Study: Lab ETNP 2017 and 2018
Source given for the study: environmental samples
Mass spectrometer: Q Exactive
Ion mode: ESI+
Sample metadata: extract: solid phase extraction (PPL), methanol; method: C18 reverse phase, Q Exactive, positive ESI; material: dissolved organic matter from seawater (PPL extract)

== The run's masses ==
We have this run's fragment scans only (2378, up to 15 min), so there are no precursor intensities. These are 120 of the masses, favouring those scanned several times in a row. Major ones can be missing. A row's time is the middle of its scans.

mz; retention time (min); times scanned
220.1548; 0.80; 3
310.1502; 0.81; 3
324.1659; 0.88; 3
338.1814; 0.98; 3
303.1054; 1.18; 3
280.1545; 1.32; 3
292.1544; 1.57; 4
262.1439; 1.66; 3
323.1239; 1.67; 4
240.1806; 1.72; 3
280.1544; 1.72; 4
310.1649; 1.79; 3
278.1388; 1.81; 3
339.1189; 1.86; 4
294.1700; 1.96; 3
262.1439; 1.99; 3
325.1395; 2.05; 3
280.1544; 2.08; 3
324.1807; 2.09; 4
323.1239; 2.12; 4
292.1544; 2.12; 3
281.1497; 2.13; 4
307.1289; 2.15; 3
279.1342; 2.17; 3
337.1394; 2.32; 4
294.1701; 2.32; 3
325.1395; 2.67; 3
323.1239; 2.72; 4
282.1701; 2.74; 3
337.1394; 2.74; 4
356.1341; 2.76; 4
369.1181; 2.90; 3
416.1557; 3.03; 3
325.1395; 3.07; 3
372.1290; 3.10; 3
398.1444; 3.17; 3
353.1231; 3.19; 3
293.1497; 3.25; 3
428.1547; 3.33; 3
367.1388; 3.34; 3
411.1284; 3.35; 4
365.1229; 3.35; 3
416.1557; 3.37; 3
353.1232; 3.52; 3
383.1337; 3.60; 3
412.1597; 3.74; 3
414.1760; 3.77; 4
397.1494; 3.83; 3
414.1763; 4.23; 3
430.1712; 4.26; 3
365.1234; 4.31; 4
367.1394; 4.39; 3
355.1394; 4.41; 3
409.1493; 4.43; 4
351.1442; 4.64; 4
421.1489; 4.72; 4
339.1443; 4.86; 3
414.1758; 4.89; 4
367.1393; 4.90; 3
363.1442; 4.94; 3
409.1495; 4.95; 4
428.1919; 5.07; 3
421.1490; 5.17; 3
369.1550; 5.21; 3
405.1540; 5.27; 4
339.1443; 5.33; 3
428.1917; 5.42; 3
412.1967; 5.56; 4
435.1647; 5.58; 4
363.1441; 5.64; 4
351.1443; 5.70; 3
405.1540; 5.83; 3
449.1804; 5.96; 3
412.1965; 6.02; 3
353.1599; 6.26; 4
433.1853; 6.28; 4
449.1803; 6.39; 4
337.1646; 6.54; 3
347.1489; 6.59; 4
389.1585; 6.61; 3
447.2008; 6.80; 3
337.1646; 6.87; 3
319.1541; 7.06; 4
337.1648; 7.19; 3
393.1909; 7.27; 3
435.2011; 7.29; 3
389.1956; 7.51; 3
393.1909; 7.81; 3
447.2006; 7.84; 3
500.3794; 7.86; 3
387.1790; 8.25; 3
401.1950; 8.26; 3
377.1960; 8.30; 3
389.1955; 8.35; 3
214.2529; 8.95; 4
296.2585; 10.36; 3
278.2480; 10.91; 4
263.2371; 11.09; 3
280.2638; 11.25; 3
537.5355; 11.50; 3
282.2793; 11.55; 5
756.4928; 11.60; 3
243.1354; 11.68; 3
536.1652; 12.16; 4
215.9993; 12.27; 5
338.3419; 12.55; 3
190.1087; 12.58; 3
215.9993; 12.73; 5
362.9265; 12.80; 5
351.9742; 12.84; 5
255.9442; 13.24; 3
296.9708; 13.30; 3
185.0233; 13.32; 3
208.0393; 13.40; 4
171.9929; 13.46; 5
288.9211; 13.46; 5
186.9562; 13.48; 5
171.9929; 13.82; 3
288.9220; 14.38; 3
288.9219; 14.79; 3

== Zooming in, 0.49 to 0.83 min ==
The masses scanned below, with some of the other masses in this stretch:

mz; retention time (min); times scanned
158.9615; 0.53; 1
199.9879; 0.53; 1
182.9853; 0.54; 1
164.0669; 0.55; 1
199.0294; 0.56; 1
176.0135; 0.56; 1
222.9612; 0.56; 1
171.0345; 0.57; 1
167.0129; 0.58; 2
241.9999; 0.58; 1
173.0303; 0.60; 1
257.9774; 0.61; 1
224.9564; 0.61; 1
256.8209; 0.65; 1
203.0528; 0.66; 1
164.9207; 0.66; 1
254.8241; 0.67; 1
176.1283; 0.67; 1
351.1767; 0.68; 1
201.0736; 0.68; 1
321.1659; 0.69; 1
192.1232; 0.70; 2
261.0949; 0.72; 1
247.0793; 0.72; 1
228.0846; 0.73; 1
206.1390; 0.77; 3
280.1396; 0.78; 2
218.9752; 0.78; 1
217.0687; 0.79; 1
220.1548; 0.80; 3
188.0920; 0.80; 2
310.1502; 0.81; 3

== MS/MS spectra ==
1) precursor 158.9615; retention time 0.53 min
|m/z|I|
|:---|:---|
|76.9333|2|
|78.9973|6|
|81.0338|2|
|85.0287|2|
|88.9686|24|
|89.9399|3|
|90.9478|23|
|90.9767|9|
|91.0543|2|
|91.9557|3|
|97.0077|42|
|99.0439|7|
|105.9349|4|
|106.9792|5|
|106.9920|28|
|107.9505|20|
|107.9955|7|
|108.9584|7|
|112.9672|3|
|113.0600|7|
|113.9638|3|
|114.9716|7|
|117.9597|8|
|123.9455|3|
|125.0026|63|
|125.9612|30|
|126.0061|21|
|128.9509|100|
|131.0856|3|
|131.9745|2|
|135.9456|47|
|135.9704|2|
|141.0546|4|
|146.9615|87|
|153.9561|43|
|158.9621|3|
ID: Likely salt cluster ion. Confidence 0.97.

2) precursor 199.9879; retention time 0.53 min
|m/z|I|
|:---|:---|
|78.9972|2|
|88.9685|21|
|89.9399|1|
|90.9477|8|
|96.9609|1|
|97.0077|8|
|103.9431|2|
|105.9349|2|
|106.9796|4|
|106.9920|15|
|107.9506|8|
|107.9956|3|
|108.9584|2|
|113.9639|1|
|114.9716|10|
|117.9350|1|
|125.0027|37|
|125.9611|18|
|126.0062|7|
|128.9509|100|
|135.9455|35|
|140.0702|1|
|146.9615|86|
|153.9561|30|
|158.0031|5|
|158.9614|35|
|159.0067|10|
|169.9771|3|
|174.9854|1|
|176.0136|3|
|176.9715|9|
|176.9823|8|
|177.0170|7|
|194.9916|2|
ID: Likely inorganic or metal-containing ion. Confidence 0.80.

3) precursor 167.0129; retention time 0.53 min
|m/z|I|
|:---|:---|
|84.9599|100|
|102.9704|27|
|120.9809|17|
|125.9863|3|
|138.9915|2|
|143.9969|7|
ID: Likely inorganic or metal-containing ion. Confidence 0.80.

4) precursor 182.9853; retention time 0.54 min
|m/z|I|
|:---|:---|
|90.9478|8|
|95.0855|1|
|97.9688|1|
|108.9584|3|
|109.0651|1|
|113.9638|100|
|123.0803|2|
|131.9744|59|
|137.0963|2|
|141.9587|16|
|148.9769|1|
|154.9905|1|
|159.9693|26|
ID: Likely inorganic or metal-containing ion. Confidence 0.80.

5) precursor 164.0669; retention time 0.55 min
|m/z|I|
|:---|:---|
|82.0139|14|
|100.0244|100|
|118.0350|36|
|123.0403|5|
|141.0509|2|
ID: Probably not a sample metabolite as such: magnesium adduct ion, MgC6H10N3O+. Confidence 0.56.

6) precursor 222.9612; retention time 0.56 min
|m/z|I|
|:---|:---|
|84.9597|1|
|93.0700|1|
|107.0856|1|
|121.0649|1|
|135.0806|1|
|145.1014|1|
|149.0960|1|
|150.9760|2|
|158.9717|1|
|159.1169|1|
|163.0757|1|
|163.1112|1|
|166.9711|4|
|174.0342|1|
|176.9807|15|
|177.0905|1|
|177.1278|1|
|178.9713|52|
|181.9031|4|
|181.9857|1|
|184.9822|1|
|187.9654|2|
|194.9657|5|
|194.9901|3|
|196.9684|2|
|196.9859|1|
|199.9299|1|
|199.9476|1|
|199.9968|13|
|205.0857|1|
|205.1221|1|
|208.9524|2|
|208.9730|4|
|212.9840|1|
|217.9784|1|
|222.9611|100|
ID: Likely inorganic or metal-containing ion. Confidence 0.80.

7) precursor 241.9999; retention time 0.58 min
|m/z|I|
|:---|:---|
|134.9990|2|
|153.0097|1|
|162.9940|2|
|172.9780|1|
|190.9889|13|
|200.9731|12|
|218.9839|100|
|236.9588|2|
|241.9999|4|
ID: Likely inorganic or metal-containing ion. Confidence 0.80.

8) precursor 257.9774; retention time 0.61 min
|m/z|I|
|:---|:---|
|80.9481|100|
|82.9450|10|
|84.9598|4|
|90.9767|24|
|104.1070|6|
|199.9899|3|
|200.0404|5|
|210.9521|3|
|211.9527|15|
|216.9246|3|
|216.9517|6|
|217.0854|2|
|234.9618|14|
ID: Likely inorganic or metal-containing ion. Confidence 0.80.

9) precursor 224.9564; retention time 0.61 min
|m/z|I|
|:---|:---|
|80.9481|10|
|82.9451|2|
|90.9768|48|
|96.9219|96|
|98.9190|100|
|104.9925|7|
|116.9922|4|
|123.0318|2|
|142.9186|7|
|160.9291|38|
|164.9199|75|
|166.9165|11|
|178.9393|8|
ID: Likely inorganic or metal-containing ion. Confidence 0.80.

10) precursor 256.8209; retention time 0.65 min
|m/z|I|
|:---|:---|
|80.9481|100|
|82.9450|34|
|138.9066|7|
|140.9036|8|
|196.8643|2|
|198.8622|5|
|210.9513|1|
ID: Likely inorganic or metal-containing ion. Confidence 0.80.

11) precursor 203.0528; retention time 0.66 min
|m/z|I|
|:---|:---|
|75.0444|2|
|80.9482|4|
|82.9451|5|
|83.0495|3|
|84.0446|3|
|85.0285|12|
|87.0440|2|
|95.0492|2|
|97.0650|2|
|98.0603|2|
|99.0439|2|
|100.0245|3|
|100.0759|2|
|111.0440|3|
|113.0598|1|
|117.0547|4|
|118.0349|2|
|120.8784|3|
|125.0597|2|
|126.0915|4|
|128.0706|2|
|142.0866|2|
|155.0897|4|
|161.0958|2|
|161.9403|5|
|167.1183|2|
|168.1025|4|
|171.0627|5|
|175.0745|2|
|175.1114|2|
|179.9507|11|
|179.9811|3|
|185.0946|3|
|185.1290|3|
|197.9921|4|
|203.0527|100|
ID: Ion formula probably C6H12NaO6+.

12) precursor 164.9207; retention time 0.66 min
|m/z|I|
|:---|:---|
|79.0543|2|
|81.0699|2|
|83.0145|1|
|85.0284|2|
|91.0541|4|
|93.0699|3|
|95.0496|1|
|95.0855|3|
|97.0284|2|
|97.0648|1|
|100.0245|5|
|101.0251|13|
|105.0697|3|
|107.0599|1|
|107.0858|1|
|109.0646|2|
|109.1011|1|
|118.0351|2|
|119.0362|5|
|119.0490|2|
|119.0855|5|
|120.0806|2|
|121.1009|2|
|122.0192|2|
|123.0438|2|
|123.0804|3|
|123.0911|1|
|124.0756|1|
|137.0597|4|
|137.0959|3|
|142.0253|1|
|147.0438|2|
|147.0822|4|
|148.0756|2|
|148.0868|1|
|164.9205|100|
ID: No confident formula. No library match.

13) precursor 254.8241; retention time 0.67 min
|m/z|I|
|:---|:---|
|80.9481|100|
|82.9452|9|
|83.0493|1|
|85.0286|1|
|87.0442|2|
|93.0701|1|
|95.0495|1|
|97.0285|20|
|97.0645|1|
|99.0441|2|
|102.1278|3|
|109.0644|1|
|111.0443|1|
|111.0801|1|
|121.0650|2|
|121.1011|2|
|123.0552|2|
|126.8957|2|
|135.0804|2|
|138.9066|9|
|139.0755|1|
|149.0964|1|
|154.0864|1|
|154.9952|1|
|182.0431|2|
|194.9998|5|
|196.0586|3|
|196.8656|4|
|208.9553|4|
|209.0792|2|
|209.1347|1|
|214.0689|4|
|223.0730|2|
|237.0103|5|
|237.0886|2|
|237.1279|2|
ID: Likely inorganic or metal-containing ion. Confidence 0.80.

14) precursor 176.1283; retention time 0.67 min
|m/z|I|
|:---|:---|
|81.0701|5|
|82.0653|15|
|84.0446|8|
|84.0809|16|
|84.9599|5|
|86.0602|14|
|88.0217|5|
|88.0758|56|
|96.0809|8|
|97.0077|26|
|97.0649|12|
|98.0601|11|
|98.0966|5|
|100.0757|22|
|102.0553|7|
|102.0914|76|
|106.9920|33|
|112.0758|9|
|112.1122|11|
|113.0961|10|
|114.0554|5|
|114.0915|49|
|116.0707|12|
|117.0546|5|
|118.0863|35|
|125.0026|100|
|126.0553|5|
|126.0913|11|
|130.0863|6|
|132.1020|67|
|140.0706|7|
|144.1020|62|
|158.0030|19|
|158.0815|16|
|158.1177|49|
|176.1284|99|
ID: Ion formula C8H18NO3+; adduct and structure open. Confidence 1.00.
Assigned peaks:
  81.0701 = C6H9+
  82.0653 = C5H8N+
  84.0446 = C4H6NO+
  84.0809 = C5H10N+ (loss of C3H8O3)
  86.0602 = C4H8NO+ (loss of C4H10O2)
  88.0758 = C4H10NO+ (loss of C4H8O2)
  96.0809 = C6H10N+
  97.0649 = C6H9O+
  98.0601 = C5H8NO+
  98.0966 = C6H12N+ (loss of C2H6O3)
  100.0757 = C5H10NO+ (loss of C3H8O2)
  102.0553 = C4H8NO2+ (loss of C4H10O)
  102.0914 = C5H12NO+ (loss of C3H6O2)
  112.0758 = C6H10NO+
  112.1122 = C7H14N+ (loss of CH2O2 + H2O)
  113.0961 = C7H13O+ (loss of CH5NO2)
  114.0554 = C5H8NO2+
  114.0915 = C6H12NO+ (loss of C2H6O2)
  116.0707 = C5H10NO2+ (loss of C3H8O)
  117.0546 = C5H9O3+ (loss of C3H9N)
  118.0863 = C5H12NO2+ (loss of C3H6O)
  126.0913 = C7H12NO+
  130.0863 = C6H12NO2+ (loss of C2H6O)
  132.1020 = C6H14NO2+ (loss of C2H4O)
  144.1020 = C7H14NO2+ (loss of CH4O)
  158.1177 = C8H16NO2+ (loss of H2O)
  176.1284 = C8H18NO3+ (precursor)

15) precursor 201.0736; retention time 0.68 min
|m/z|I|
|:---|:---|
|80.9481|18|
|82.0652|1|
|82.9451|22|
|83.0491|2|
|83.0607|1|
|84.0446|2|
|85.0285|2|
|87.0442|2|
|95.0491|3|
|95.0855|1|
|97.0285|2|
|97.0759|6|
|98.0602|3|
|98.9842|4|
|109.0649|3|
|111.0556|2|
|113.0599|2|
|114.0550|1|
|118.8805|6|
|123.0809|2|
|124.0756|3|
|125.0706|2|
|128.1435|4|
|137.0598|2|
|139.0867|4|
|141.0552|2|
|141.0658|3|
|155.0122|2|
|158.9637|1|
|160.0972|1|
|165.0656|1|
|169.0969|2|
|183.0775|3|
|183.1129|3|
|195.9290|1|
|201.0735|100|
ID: Ion formula probably C7H14NaO5+. This spectrum alone may not be enough to confirm it.

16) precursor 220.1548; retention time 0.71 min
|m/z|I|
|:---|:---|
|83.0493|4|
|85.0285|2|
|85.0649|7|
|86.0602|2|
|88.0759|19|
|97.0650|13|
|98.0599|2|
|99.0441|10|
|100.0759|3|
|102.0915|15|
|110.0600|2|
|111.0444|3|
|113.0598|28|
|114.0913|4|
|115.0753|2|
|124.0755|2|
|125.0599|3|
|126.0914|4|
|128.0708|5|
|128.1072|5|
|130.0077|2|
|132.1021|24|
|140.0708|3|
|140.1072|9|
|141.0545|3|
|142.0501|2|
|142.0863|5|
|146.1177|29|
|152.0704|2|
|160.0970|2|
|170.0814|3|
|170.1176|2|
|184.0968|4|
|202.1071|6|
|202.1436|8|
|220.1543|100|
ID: Ion C10H22NO4+, likely [M+H]+ of C10H21NO4; structure open. Confidence 0.88.
Assigned peaks:
  83.0493 = C5H7O+
  85.0285 = C4H5O2+
  85.0649 = C5H9O+
  86.0602 = C4H8NO+
  88.0759 = C4H10NO+
  97.0650 = C6H9O+
  98.0599 = C5H8NO+
  99.0441 = C5H7O2+
  100.0759 = C5H10NO+
  102.0915 = C5H12NO+
  110.0600 = C6H8NO+
  111.0444 = C6H7O2+
  113.0598 = C6H9O2+
  114.0913 = C6H12NO+
  115.0753 = C6H11O2+
  124.0755 = C7H10NO+
  125.0599 = C7H9O2+
  126.0914 = C7H12NO+
  128.1072 = C7H14NO+ (loss of C3H8O3)
  132.1021 = C6H14NO2+ (loss of C4H8O2)
  140.0708 = C7H10NO2+
  140.1072 = C8H14NO+
  142.0863 = C7H12NO2+
  146.1177 = C7H16NO2+ (loss of C3H6O2)
  160.0970 = C7H14NO3+ (loss of C3H8O)
  170.1176 = C9H16NO2+
  202.1436 = C10H20NO3+ (loss of H2O)
  220.1543 = C10H22NO4+ (precursor)

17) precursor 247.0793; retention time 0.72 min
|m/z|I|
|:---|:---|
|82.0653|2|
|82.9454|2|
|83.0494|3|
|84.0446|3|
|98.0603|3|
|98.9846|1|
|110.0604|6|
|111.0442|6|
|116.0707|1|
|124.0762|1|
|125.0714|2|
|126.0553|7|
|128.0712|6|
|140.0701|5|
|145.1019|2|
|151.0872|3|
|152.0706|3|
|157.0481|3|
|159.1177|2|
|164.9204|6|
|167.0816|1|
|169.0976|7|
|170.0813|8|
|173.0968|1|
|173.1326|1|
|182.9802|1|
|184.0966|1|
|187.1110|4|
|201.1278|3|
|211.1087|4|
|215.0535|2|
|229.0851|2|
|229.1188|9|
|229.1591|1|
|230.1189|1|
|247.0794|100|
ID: Ion formula probably C8H16NaO7+. A better scan would help confirm this.

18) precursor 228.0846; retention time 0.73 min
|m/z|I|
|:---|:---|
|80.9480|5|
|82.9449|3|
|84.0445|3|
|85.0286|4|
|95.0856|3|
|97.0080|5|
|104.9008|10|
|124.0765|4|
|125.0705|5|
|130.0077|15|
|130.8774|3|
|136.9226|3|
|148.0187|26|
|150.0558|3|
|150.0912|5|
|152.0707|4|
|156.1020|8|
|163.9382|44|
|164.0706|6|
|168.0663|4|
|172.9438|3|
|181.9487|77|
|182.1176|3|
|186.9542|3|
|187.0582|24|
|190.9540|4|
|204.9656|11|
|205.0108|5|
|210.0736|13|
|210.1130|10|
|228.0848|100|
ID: Ion formula probably C8H15NNaO5+. A better scan would help confirm this.

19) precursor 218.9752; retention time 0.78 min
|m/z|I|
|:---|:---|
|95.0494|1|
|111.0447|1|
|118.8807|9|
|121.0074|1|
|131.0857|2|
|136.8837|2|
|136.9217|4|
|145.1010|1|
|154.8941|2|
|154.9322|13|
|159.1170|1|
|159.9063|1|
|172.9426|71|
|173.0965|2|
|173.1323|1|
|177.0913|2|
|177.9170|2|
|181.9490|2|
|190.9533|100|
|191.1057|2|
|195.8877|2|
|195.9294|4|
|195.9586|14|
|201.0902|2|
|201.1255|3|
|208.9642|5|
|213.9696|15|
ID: Likely inorganic or metal-containing ion. Confidence 0.80.

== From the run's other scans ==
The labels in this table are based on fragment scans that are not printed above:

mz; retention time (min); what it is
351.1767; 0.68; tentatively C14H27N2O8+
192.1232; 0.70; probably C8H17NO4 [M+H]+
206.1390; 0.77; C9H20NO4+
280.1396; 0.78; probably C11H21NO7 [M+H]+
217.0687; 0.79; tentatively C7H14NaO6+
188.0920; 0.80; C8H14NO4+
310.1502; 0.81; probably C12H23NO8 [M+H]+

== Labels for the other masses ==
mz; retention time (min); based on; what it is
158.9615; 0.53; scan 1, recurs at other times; probably a salt cluster ion (perhaps background, or a peak's tail)
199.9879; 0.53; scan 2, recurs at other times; probably an inorganic or metal-containing ion (perhaps background, or a peak's tail)
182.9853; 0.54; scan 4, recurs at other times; probably an inorganic or metal-containing ion (perhaps background, or a peak's tail)
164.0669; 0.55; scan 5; probably a magnesium adduct ion
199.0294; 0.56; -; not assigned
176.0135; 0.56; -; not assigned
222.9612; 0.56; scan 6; probably an inorganic or metal-containing ion
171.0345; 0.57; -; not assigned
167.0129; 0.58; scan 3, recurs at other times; probably an inorganic or metal-containing ion (perhaps background, or a peak's tail)
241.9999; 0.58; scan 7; probably an inorganic or metal-containing ion
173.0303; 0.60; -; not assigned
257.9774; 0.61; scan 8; probably an inorganic or metal-containing ion
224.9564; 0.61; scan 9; probably an inorganic or metal-containing ion
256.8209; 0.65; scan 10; probably an inorganic or metal-containing ion
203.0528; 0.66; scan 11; tentatively C6H12NaO6+
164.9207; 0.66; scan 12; not assigned
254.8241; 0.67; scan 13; probably an inorganic or metal-containing ion
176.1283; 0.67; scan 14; C8H18NO3+
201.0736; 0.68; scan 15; tentatively C7H14NaO5+
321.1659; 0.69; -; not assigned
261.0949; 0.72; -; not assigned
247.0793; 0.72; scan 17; tentatively C8H16NaO7+
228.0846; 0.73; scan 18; tentatively C8H15NNaO5+
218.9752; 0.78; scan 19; probably an inorganic or metal-containing ion
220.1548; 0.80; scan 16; probably C10H21NO4 [M+H]+